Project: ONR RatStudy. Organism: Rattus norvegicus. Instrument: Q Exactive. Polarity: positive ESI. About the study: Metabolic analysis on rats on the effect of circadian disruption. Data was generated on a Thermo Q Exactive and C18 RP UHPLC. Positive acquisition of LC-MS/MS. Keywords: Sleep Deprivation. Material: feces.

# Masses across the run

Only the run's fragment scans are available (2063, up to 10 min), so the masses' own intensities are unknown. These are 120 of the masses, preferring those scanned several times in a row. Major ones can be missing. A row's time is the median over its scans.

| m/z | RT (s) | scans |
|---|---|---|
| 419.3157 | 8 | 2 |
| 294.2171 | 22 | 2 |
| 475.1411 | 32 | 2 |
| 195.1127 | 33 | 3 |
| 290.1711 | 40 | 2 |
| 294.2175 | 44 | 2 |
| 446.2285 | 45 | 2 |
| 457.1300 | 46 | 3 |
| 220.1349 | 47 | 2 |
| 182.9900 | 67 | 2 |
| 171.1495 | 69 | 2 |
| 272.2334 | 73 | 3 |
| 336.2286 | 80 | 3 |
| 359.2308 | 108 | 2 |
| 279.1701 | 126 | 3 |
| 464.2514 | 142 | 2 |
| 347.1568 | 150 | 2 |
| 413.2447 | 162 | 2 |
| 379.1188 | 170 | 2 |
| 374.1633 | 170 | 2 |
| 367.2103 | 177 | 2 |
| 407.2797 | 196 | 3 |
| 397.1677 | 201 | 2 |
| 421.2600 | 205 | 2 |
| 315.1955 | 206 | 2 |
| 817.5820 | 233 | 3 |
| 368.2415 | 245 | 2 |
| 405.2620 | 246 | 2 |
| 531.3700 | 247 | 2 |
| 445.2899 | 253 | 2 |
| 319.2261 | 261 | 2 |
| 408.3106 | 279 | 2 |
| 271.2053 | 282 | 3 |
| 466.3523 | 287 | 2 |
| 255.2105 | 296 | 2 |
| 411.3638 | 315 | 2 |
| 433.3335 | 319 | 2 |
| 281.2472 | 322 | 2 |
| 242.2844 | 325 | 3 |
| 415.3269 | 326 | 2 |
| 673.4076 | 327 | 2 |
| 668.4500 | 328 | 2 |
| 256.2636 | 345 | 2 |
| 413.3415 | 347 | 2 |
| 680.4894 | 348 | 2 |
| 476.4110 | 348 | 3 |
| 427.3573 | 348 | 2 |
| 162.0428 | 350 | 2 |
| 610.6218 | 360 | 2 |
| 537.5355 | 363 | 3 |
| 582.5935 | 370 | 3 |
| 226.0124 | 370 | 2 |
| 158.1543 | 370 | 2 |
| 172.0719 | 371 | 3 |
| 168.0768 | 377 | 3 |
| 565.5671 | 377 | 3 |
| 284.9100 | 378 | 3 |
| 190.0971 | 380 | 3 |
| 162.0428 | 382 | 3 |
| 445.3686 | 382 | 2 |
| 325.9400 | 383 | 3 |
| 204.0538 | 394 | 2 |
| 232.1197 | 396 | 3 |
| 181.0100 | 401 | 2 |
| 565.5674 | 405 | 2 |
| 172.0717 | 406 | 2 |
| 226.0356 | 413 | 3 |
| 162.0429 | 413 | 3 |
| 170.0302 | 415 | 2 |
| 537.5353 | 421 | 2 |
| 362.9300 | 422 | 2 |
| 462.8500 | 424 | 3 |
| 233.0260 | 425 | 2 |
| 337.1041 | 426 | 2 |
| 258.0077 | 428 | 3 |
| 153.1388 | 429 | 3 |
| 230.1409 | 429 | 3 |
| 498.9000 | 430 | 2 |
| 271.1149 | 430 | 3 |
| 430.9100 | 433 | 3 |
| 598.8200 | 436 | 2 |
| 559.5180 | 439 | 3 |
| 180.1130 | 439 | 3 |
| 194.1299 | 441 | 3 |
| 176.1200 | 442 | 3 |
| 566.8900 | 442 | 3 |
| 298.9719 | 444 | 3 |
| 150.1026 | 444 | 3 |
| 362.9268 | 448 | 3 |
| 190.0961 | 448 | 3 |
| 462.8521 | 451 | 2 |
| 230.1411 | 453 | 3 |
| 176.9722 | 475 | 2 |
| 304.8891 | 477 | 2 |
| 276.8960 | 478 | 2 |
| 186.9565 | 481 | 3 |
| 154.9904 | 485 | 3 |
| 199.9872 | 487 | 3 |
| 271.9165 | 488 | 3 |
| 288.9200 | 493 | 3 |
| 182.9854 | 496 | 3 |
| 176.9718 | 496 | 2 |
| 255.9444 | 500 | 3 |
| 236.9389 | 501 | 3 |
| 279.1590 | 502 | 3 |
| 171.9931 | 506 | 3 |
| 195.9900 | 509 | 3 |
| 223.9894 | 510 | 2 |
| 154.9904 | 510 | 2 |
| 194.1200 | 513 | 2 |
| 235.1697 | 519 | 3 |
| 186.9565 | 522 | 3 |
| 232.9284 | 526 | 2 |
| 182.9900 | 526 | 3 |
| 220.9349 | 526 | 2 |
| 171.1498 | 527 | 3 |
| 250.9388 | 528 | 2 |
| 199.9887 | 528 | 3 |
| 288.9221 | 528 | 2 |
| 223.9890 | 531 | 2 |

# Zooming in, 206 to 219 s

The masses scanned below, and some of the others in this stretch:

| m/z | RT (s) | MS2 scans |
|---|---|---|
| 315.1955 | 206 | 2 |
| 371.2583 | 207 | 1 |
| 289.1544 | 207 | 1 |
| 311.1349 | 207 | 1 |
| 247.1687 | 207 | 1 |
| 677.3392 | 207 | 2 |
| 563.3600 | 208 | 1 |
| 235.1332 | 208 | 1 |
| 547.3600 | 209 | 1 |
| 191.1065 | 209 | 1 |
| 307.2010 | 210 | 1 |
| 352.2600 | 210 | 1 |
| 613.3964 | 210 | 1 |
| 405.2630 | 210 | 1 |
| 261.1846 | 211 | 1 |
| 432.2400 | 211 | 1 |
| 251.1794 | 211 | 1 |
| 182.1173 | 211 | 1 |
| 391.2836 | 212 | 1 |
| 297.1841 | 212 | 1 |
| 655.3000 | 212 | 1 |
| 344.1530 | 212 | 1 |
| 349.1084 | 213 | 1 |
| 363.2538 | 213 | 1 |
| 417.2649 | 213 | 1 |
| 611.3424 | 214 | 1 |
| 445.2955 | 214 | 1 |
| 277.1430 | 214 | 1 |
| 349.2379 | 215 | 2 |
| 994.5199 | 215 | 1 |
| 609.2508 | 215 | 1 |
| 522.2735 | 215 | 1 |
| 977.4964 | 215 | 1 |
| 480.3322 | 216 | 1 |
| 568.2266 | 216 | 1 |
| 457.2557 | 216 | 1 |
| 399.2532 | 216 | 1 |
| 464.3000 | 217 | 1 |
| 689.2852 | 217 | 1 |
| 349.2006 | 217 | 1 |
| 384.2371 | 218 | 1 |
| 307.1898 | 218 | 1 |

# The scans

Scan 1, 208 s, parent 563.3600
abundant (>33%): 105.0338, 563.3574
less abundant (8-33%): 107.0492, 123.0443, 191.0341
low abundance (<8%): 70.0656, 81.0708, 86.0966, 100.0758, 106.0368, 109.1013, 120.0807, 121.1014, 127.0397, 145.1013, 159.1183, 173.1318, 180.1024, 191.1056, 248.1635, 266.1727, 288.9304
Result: Low-mass fragments fit 145.1013 C11H13+, 127.0397 C6H7O3+, 121.1014 C9H13+, 120.0807 C8H10N+, 109.1013 C8H13+, 86.0966 C5H12N+, 81.0708 C6H9+, 70.0656 C4H8N+. Commonly read as 86.0966 (leucine or isoleucine immonium), 70.0656 (proline immonium), though other structures fit.

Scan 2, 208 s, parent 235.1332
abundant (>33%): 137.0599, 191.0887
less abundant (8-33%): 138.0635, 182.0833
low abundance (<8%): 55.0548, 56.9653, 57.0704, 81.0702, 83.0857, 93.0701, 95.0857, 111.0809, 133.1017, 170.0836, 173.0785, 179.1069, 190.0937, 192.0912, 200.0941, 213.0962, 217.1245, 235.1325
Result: Likely formula C14H18O3 ([M+H]+, ion C14H19O3+).
Annotated peaks:
  137.0599 C8H9O2+ (C6H10O lost)
  235.1325 precursor

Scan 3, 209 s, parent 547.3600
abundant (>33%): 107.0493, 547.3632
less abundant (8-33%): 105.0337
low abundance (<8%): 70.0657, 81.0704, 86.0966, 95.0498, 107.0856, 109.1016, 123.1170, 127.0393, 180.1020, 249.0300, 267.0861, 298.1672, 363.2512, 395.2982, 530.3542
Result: Likely formula C30H52O7 ([M+Na]+, ion C30H52NaO7+). A better scan would help confirm this.
Annotated peaks:
  105.0337 C7H5O+
  107.0493 C7H7O+
  547.3632 precursor

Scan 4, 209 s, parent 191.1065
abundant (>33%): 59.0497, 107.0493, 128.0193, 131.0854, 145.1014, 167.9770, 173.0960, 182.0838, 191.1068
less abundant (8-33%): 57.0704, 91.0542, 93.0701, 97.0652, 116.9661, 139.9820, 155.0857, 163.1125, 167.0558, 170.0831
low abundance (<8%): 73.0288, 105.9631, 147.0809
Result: Ion formula C12H15O2+; adduct and structure open.
Annotated peaks:
  57.0704 C4H9+
  59.0497 C3H7O+
  73.0288 C3H5O2+
  91.0542 C7H7+
  93.0701 C7H9+ (C5H6O2 lost)
  97.0652 C6H9O+ (C6H6O lost)
  107.0493 C7H7O+ (C5H8O lost)
  131.0854 C10H11+ (C2H4O2 lost)
  145.1014 C11H13+ (CH2O2 lost)
  147.0809 C10H11O+ (C2H4O lost)
  155.0857 C12H11+ (2 H2O lost)
  163.1125 C11H15O+ (CO lost)
  173.0960 C12H13O+ (H2O lost)
  191.1068 precursor

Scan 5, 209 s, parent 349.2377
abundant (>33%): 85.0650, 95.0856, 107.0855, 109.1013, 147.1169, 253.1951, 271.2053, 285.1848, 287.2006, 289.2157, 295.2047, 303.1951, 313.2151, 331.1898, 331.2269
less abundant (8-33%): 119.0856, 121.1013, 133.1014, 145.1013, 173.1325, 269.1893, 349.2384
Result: Likely formula C21H32O4 ([M+H]+, ion C21H33O4+). Likely class: Steroids and steroid derivatives.
Possible structures for C21H32O4 [M+H]+ (probability):
  CC(=O)C1(O)CCC2C3CCC4CC(O)CCC4(C)C3C(=O)CC21C (0.35)
  CC(=O)C1CCC2C3CCC4CC(O)C(O)CC4(C)C3C(=O)CC12C (0.09)
  Alfadolone, CC12CC(=O)C3C(CCC4CC(O)CCC43C)C1CCC2C(=O)CO (0.08)
  CC(=O)C1CCC2C3CCC4CC(=O)C(O)(O)CC4(C)C3CCC12C (0.04)
  CC(=O)C1CCC2C3CCC4CC5(O)CCC4(C)C3(O5)C(O)CC12C (0.03)
  not listed (0.41)
Annotated peaks:
  85.0650 C5H9O+
  95.0856 C7H11+
  107.0855 C8H11+
  109.1013 C8H13+
  119.0856 C9H11+
  121.1013 C9H13+
  133.1014 C10H13+
  145.1013 C11H13+
  147.1169 C11H15+
  173.1325 C13H17+
  253.1951 C19H25+
  269.1893 C19H25O+
  271.2053 C19H27O+ (C2H6O3 lost)
  285.1848 C19H25O2+
  287.2006 C19H27O2+ (C2H6O2 lost)
  289.2157 C19H29O2+ (C2H4O2 lost)
  295.2047 C21H27O+ (3 H2O lost)
  303.1951 C19H27O3+ (C2H6O lost)
  313.2151 C21H29O2+ (2 H2O lost)
  331.2269 C21H31O3+ (H2O lost)
  349.2384 precursor

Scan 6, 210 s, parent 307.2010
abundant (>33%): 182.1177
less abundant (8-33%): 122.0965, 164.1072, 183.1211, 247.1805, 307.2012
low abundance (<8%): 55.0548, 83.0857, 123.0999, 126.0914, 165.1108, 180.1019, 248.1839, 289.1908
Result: Tentative composition C17H27N2O3+.
Annotated peaks:
  83.0857 C6H11+
  122.0965 C8H12N+
  126.0914 C7H12NO+
  164.1072 C10H14NO+
  182.1177 C10H16NO2+
  247.1805 C15H23N2O+ (C2H4O2 lost)
  307.2012 precursor

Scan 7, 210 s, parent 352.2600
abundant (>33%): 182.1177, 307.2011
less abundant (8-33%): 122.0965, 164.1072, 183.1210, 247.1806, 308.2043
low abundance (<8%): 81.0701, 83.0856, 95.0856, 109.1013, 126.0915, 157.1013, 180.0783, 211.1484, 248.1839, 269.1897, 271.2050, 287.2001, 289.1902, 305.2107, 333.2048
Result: Tentative composition C19H34N3O3+.
Annotated peaks:
  122.0965 C8H12N+
  126.0915 C7H12NO+
  164.1072 C10H14NO+
  182.1177 C10H16NO2+
  247.1806 C15H23N2O+
  289.1902 C17H25N2O2+
  307.2011 C17H27N2O3+ (C2H7N lost)

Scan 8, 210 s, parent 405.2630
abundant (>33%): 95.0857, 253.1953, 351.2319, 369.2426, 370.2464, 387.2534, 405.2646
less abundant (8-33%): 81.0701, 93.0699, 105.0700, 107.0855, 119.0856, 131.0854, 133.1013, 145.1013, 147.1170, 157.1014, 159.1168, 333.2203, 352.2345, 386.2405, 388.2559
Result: Likely formula C24H36O5 ([M+H]+, ion C24H37O5+). Likely class: Steroids and steroid derivatives.
Annotated peaks:
  81.0701 C6H9+
  93.0699 C7H9+
  95.0857 C7H11+
  105.0700 C8H9+
  107.0855 C8H11+
  119.0856 C9H11+
  131.0854 C10H11+
  133.1013 C10H13+
  145.1013 C11H13+
  147.1170 C11H15+
  157.1014 C12H13+
  159.1168 C12H15+
  253.1953 C19H25+
  333.2203 C24H29O+
  351.2319 C24H31O2+ (3 H2O lost)
  369.2426 C24H33O3+ (2 H2O lost)
  387.2534 C24H35O4+ (H2O lost)
  405.2646 precursor

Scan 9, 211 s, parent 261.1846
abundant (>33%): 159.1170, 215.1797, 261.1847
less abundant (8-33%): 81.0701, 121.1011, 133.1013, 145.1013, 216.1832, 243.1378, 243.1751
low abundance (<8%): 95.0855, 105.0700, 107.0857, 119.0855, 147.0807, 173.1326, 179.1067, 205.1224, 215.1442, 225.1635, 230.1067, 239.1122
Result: Ion formula C17H25O2+; adduct and structure open.
Annotated peaks:
  81.0701 C6H9+
  95.0855 C7H11+
  105.0700 C8H9+
  107.0857 C8H11+
  119.0855 C9H11+
  121.1011 C9H13+
  133.1013 C10H13+
  145.1013 C11H13+
  147.0807 C10H11O+
  159.1170 C12H15+
  173.1326 C13H17+ (C4H8O2 lost)
  179.1067 C11H15O2+ (C6H10 lost)
  205.1224 C13H17O2+ (C4H8 lost)
  215.1442 C15H19O+ (C2H6O lost)
  215.1797 C16H23+ (CH2O2 lost)
  225.1635 C17H21+ (2 H2O lost)
  243.1751 C17H23O+ (H2O lost)
  261.1847 precursor

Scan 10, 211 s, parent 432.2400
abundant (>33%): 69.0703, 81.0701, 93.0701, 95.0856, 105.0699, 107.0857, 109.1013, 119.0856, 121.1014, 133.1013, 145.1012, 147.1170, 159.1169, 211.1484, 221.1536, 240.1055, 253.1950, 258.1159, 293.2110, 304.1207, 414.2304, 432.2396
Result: Tentative composition C21H38NO6S+.
Annotated peaks:
  69.0703 C5H9+
  81.0701 C6H9+
  93.0701 C7H9+
  95.0856 C7H11+
  105.0699 C8H9+
  107.0857 C8H11+
  109.1013 C8H13+
  119.0856 C9H11+
  121.1014 C9H13+
  133.1013 C10H13+
  145.1012 C11H13+
  147.1170 C11H15+
  159.1169 C12H15+
  211.1484 C16H19+
  221.1536 C14H21O2+
  240.1055 C12H18NO2S+
  253.1950 C19H25+
  258.1159 C12H20NO3S+
  293.2110 C18H29O3+
  304.1207 C13H22NO5S+
  414.2304 C21H36NO5S+ (H2O lost)
  432.2396 precursor

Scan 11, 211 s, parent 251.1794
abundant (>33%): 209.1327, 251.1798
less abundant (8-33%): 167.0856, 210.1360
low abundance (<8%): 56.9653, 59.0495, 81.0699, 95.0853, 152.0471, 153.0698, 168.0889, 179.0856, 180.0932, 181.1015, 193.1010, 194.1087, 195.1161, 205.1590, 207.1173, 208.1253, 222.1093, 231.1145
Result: Ion formula C19H23+; adduct and structure open.
Annotated peaks:
  167.0856 C13H11+ (C6H12 lost)
  181.1015 C14H13+ (C5H10 lost)
  209.1327 C16H17+ (C3H6 lost)
  251.1798 precursor

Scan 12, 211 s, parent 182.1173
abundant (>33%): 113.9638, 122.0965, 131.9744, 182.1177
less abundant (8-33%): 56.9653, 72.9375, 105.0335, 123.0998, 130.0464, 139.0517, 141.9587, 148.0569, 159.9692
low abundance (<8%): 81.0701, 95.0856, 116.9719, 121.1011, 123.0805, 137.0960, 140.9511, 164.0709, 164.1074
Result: Likely formula C10H15NO2 ([M+H]+, ion C10H16NO2+). Some main peaks are unassigned, so the spectrum may be mixed.

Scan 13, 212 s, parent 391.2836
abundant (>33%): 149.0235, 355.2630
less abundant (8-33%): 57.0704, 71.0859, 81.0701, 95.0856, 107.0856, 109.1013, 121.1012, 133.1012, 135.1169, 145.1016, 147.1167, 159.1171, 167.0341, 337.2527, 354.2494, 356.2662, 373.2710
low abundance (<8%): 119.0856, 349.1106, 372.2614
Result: Ion formula C24H39O4+; adduct and structure open. Likely class: Steroids and steroid derivatives.
Annotated peaks:
  57.0704 C4H9+
  71.0859 C5H11+
  81.0701 C6H9+
  95.0856 C7H11+
  107.0856 C8H11+
  109.1013 C8H13+
  119.0856 C9H11+
  121.1012 C9H13+
  133.1012 C10H13+
  135.1169 C10H15+
  145.1016 C11H13+
  147.1167 C11H15+
  149.0235 C8H5O3+
  159.1171 C12H15+
  167.0341 C8H7O4+
  337.2527 C24H33O+ (3 H2O lost)
  355.2630 C24H35O2+ (2 H2O lost)

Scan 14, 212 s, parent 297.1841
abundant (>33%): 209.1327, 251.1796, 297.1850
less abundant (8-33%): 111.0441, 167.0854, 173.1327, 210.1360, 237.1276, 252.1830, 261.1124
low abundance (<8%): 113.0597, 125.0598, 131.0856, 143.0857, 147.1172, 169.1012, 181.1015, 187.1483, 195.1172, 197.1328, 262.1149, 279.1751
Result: Likely formula C20H24O2 ([M+H]+, ion C20H25O2+).
Possible structures for C20H24O2 [M+H]+ (probability):
  CC(C)c1ccc2c(c1)CCC1C3=C(CCC21C)C(=O)OC3 (0.44)
  not listed (0.56)
Annotated peaks:
  111.0441 C6H7O2+
  113.0597 C6H9O2+
  125.0598 C7H9O2+
  131.0856 C10H11+
  143.0857 C11H11+
  147.1172 C11H15+
  167.0854 C13H11+
  169.1012 C13H13+
  173.1327 C13H17+
  181.1015 C14H13+
  187.1483 C14H19+
  195.1172 C15H15+
  197.1328 C15H17+
  209.1327 C16H17+ (C4H8O2 lost)
  237.1276 C17H17O+ (C3H8O lost)
  251.1796 C19H23+ (CH2O2 lost)
  279.1751 C20H23O+ (H2O lost)
  297.1850 precursor

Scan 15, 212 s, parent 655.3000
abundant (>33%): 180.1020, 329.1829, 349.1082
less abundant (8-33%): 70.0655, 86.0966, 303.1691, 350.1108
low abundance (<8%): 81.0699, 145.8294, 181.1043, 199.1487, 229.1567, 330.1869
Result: Low-mass fragments fit 86.0966 C5H12N+, 70.0655 C4H8N+.

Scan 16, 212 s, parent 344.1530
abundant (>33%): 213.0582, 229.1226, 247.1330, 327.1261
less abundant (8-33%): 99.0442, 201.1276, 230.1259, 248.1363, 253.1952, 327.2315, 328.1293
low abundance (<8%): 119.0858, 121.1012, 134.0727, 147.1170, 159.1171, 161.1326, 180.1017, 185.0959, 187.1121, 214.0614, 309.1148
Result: Likely formula C16H22O5S ([M+NH4]+, ion C16H26NO5S+).
Annotated peaks:
  99.0442 C5H7O2+
  119.0858 C9H11+
  147.1170 C11H15+
  159.1171 C12H15+
  161.1326 C12H17+
  180.1017 C10H14NO2+
  187.1121 C13H15O+
  201.1276 C14H17O+
  213.0582 C10H13O3S+
  229.1226 C15H17O2+
  247.1330 C15H19O3+
  309.1148 C16H21O4S+ (H2O + NH3 lost)
  327.1261 C16H23O5S+ (NH3 lost)

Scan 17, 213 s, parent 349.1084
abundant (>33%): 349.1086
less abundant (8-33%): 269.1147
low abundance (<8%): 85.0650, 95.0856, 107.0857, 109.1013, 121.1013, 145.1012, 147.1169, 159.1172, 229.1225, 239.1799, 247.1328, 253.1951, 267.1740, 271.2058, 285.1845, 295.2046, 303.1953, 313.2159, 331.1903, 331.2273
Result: Elutes with scan 16, and together they fit one molecule, C16H22O5S, as [M+NH4]+ there and [M+Na]+ here. So this ion is probably C16H22NaO5S+.
Annotated peaks:
  85.0650 C5H9O+
  95.0856 C7H11+
  107.0857 C8H11+
  109.1013 C8H13+
  121.1013 C9H13+
  145.1012 C11H13+
  147.1169 C11H15+
  159.1172 C12H15+
  247.1328 C15H19O3+
  269.1147 C15H18NaO3+ (CH4O2S lost)
  349.1086 precursor

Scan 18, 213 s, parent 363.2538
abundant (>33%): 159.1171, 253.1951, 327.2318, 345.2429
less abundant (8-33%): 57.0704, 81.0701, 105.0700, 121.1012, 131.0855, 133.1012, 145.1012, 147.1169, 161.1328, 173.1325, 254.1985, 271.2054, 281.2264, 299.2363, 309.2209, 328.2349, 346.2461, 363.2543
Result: Likely formula C22H34O4 ([M+H]+, ion C22H35O4+). Likely class: Steroids and steroid derivatives.
Possible structures (probability):
  Dinorhyocholic acid, CC(C(=O)O)C1CCC2C3C(O)C(O)C4CC(O)CCC4(C)C3CCC12C as [M+H-H2O]+ (0.12)
  CC1C(=O)OC2CC3C4CCC5CC(O)C(O)CC5(C)C4CCC3(C)C21 as [M+H]+ (0.09)
  CC(C(=O)O)C1CCC2C3CCC4CC(O)CCC4(C)C3C(=O)CC12C as [M+H]+ (0.08)
  Dinoravicholic acid, CC(C(=O)O)C1C(O)CC2C3C(O)CC4CC(O)CCC4(C)C3CCC21C as [M+H-H2O]+ (0.07)
  not listed (0.64)
Annotated peaks:
  57.0704 C4H9+
  81.0701 C6H9+
  105.0700 C8H9+
  121.1012 C9H13+
  131.0855 C10H11+
  133.1012 C10H13+
  145.1012 C11H13+
  147.1169 C11H15+
  159.1171 C12H15+
  161.1328 C12H17+
  173.1325 C13H17+
  253.1951 C19H25+
  271.2054 C19H27O+ (C3H8O3 lost)
  281.2264 C21H29+
  299.2363 C21H31O+ (CH2O2 + H2O lost)
  309.2209 C22H29O+ (3 H2O lost)
  327.2318 C22H31O2+ (2 H2O lost)
  345.2429 C22H33O3+ (H2O lost)
  363.2543 precursor

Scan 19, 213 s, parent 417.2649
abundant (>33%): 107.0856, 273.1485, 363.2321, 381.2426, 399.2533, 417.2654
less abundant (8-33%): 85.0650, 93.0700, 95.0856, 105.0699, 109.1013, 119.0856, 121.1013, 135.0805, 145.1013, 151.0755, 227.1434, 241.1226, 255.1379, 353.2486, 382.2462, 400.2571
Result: Ion formula C25H37O5+; adduct and structure open. Likely class: Prenol lipids.
Annotated peaks:
  85.0650 C5H9O+
  93.0700 C7H9+
  95.0856 C7H11+
  105.0699 C8H9+
  107.0856 C8H11+
  109.1013 C8H13+
  119.0856 C9H11+
  121.1013 C9H13+
  135.0805 C9H11O+
  145.1013 C11H13+
  151.0755 C9H11O2+
  227.1434 C16H19O+
  241.1226 C16H17O2+
  255.1379 C17H19O2+
  273.1485 C17H21O3+
  353.2486 C24H33O2+ (CH2O2 + H2O lost)
  363.2321 C25H31O2+ (3 H2O lost)
  381.2426 C25H33O3+ (2 H2O lost)
  399.2533 C25H35O4+ (H2O lost)
  417.2654 precursor

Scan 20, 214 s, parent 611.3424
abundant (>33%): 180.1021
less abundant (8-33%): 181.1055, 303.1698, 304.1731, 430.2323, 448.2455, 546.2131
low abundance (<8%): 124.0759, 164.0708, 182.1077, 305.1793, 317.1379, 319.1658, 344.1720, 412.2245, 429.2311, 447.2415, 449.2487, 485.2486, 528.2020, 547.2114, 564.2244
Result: Likely formula C33H46N4O7 ([M+H]+, ion C33H47N4O7+). Likely class: Tetrapyrroles and derivatives.
Annotated peaks:
  124.0759 C7H10NO+
  180.1021 C10H14NO2+
  303.1698 C17H23N2O3+
  430.2323 C23H32N3O5+

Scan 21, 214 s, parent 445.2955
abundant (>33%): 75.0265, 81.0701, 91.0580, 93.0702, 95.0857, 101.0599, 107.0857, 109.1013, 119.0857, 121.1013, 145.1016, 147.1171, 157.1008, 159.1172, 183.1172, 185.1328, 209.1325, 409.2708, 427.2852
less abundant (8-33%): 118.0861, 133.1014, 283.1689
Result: Neutral losses: H2O to 427.2852. Low-mass fragments fit 159.1172 C12H15+, 157.1008 C12H13+, 147.1171 C11H15+, 145.1016 C11H13+, 133.1014 C10H13+, 121.1013 C9H13+, 119.0857 C9H11+, 118.0861 C5H12NO2+, 109.1013 C8H13+, 107.0857 C8H11+, 95.0857 C7H11+, 93.0702 C7H9+, 81.0701 C6H9+.

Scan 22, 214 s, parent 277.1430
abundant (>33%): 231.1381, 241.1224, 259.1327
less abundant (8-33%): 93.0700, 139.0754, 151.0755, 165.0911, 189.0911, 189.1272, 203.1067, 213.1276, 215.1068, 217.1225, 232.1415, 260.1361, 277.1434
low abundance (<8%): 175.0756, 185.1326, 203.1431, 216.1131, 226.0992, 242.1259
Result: Likely formula C16H20O4 ([M+H]+, ion C16H21O4+).
Possible structures (probability):
  CC1=C(C)C(=O)C(CCC2(C)CCC(=O)O2)=C(C)C1=O as [M+H]+ (0.21)
  CC(=CCC1=C(C)C(=O)C(C)=C(C)C1=O)CCC(=O)O as [M+H]+ (0.16)
  Tocopheronic acid, CC1=C(C)C(=O)C(CCC(C)(O)CCC(=O)O)=C(C)C1=O as [M+H-H2O]+ (0.07)
  not listed (0.56)
Annotated peaks:
  93.0700 C7H9+
  139.0754 C8H11O2+
  151.0755 C9H11O2+
  165.0911 C10H13O2+
  175.0756 C11H11O2+
  185.1326 C14H17+ (C2H4O4 lost)
  189.0911 C12H13O2+ (C4H8O2 lost)
  189.1272 C13H17O+ (C3H4O3 lost)
  203.1067 C13H15O2+ (C3H6O2 lost)
  203.1431 C14H19O+ (C2H2O3 lost)
  213.1276 C15H17O+ (CH2O2 + H2O lost)
  215.1068 C14H15O2+ (C2H6O2 lost)
  217.1225 C14H17O2+ (C2H4O2 lost)
  231.1381 C15H19O2+ (CH2O2 lost)
  241.1224 C16H17O2+ (2 H2O lost)
  259.1327 C16H19O3+ (H2O lost)
  277.1434 precursor

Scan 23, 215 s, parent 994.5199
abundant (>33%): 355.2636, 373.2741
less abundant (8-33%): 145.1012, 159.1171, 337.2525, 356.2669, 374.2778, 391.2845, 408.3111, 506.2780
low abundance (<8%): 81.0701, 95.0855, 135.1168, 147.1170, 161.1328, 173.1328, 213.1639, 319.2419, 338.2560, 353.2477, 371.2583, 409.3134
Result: Ion formula C48H84NO16S2+; adduct and structure open. This ion alone may not settle the call.
Annotated peaks:
  145.1012 C11H13+
  147.1170 C11H15+
  159.1171 C12H15+
  161.1328 C12H17+
  173.1328 C13H17+
  213.1639 C16H21+
  319.2419 C24H31+
  337.2525 C24H33O+
  353.2477 C24H33O2+
  355.2636 C24H35O2+
  371.2583 C24H35O3+
  373.2741 C24H37O3+
  391.2845 C24H39O4+
  408.3111 C24H42NO4+

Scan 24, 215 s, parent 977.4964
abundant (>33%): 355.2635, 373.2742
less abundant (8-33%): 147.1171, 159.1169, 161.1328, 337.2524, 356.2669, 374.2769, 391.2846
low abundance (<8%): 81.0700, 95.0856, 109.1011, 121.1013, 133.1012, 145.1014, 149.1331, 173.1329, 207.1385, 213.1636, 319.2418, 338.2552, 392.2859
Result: Ion formula C48H81O16S2+; adduct and structure open. Likely class: Steroids and steroid derivatives.
Possible structures for C24H40O8S [2M+H]+ (probability):
  Cholic acid 3-sulfate, CC(CCC(=O)O)C1CCC2C3C(O)CC4CC(OS(=O)(=O)O)CCC4(C)C3CC(O)C12C (0.13)
  not listed (0.87)
Annotated peaks:
  81.0700 C6H9+
  95.0856 C7H11+
  109.1011 C8H13+
  121.1013 C9H13+
  133.1012 C10H13+
  145.1014 C11H13+
  147.1171 C11H15+
  149.1331 C11H17+
  159.1169 C12H15+
  161.1328 C12H17+
  173.1329 C13H17+
  207.1385 C13H19O2+
  213.1636 C16H21+
  319.2418 C24H31+
  337.2524 C24H33O+
  355.2635 C24H35O2+
  373.2742 C24H37O3+
  391.2846 C24H39O4+

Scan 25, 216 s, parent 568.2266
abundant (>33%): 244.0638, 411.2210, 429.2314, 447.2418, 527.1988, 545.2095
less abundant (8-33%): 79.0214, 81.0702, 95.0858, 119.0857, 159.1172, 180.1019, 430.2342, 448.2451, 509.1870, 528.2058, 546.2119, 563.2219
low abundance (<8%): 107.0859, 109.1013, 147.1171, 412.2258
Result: Low-mass fragments fit 159.1172 C12H15+, 147.1171 C11H15+, 119.0857 C9H11+, 109.1013 C8H13+, 107.0859 C8H11+, 95.0858 C7H11+, 81.0702 C6H9+.

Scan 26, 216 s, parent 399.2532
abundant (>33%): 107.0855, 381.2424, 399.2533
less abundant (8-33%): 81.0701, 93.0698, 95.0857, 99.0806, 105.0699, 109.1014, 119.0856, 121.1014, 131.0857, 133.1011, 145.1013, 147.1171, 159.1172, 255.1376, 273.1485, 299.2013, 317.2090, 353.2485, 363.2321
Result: Ion formula C25H35O4+; adduct and structure open. Likely class: Prenol lipids.
Annotated peaks:
  81.0701 C6H9+
  93.0698 C7H9+
  95.0857 C7H11+
  99.0806 C6H11O+
  105.0699 C8H9+
  107.0855 C8H11+
  109.1014 C8H13+
  119.0856 C9H11+
  121.1014 C9H13+
  131.0857 C10H11+
  133.1011 C10H13+
  145.1013 C11H13+
  147.1171 C11H15+
  159.1172 C12H15+
  255.1376 C17H19O2+
  273.1485 C17H21O3+
  299.2013 C20H27O2+
  353.2485 C24H33O2+ (CH2O2 lost)
  363.2321 C25H31O2+ (2 H2O lost)
  381.2424 C25H33O3+ (H2O lost)
  399.2533 precursor

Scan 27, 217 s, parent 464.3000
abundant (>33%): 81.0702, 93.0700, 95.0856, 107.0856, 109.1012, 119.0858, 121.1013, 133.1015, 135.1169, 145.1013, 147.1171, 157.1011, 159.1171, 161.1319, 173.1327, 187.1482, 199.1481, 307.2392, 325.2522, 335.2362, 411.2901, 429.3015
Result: Ion formula C26H42NO6+; adduct and structure open.
Annotated peaks:
  81.0702 C6H9+
  93.0700 C7H9+
  95.0856 C7H11+
  107.0856 C8H11+
  109.1012 C8H13+
  119.0858 C9H11+
  121.1013 C9H13+
  133.1015 C10H13+
  135.1169 C10H15+
  145.1013 C11H13+
  147.1171 C11H15+
  157.1011 C12H13+
  159.1171 C12H15+
  161.1319 C12H17+
  173.1327 C13H17+
  187.1482 C14H19+
  199.1481 C15H19+
  325.2522 C23H33O+
  335.2362 C24H31O+

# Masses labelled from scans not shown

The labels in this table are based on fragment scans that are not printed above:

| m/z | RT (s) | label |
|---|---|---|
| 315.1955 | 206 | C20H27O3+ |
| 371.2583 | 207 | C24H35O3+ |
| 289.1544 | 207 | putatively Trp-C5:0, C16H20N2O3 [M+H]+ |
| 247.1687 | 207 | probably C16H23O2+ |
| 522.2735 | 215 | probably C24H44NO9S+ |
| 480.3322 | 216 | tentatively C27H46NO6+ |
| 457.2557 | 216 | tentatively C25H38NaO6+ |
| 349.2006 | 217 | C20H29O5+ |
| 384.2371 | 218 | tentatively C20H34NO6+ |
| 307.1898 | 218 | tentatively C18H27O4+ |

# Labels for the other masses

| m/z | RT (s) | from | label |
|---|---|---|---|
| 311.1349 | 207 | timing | probably [M+Na]+ of the molecule that gives 289.1544 (putatively Trp-C5:0) |
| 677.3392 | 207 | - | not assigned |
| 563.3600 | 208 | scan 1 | not assigned |
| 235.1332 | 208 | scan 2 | probably C14H18O3 [M+H]+ |
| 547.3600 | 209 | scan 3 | probably C30H52O7 [M+Na]+ |
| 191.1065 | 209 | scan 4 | C12H15O2+ |
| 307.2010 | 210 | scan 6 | tentatively C17H27N2O3+ |
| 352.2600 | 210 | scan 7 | tentatively C19H34N3O3+ |
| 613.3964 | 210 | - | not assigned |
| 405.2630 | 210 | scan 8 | probably C24H36O5 [M+H]+ |
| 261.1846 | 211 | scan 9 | C17H25O2+ |
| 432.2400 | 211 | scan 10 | tentatively C21H38NO6S+ |
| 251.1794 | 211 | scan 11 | C19H23+ |
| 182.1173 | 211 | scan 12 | probably C10H15NO2 [M+H]+ (the spectrum may be mixed) |
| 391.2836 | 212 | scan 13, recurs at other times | C24H39O4+ (perhaps background, or a peak's tail) |
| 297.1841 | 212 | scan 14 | probably C20H24O2 [M+H]+ |
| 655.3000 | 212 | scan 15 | not assigned |
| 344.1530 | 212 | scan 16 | probably C16H22O5S [M+NH4]+ |
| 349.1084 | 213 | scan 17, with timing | probably [M+Na]+ of the molecule that gives 344.1530 (C16H22O5S) |
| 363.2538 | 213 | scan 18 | probably C22H34O4 [M+H]+ |
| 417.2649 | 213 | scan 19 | C25H37O5+ |
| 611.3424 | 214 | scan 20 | probably C33H46N4O7 [M+H]+ |
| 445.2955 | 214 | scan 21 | not assigned |
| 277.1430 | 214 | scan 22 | probably C16H20O4 [M+H]+ |
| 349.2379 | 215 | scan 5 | probably C21H32O4 [M+H]+ |
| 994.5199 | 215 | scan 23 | probably C48H84NO16S2+ |
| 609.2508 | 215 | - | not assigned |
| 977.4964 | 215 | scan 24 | C48H81O16S2+ |
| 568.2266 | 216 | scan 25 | not assigned |
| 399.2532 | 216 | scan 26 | C25H35O4+ |
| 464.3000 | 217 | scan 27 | C26H42NO6+ |
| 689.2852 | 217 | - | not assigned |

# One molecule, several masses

- At 207 s, 2 masses probably come from one molecule, putatively Trp-C5:0 (C16H20N2O3): 289.1544 [M+H]+ and 311.1349 [M+Na]+.
- At 212 s, 2 masses probably come from one molecule, C16H22O5S: 344.1530 [M+NH4]+ and 349.1084 [M+Na]+.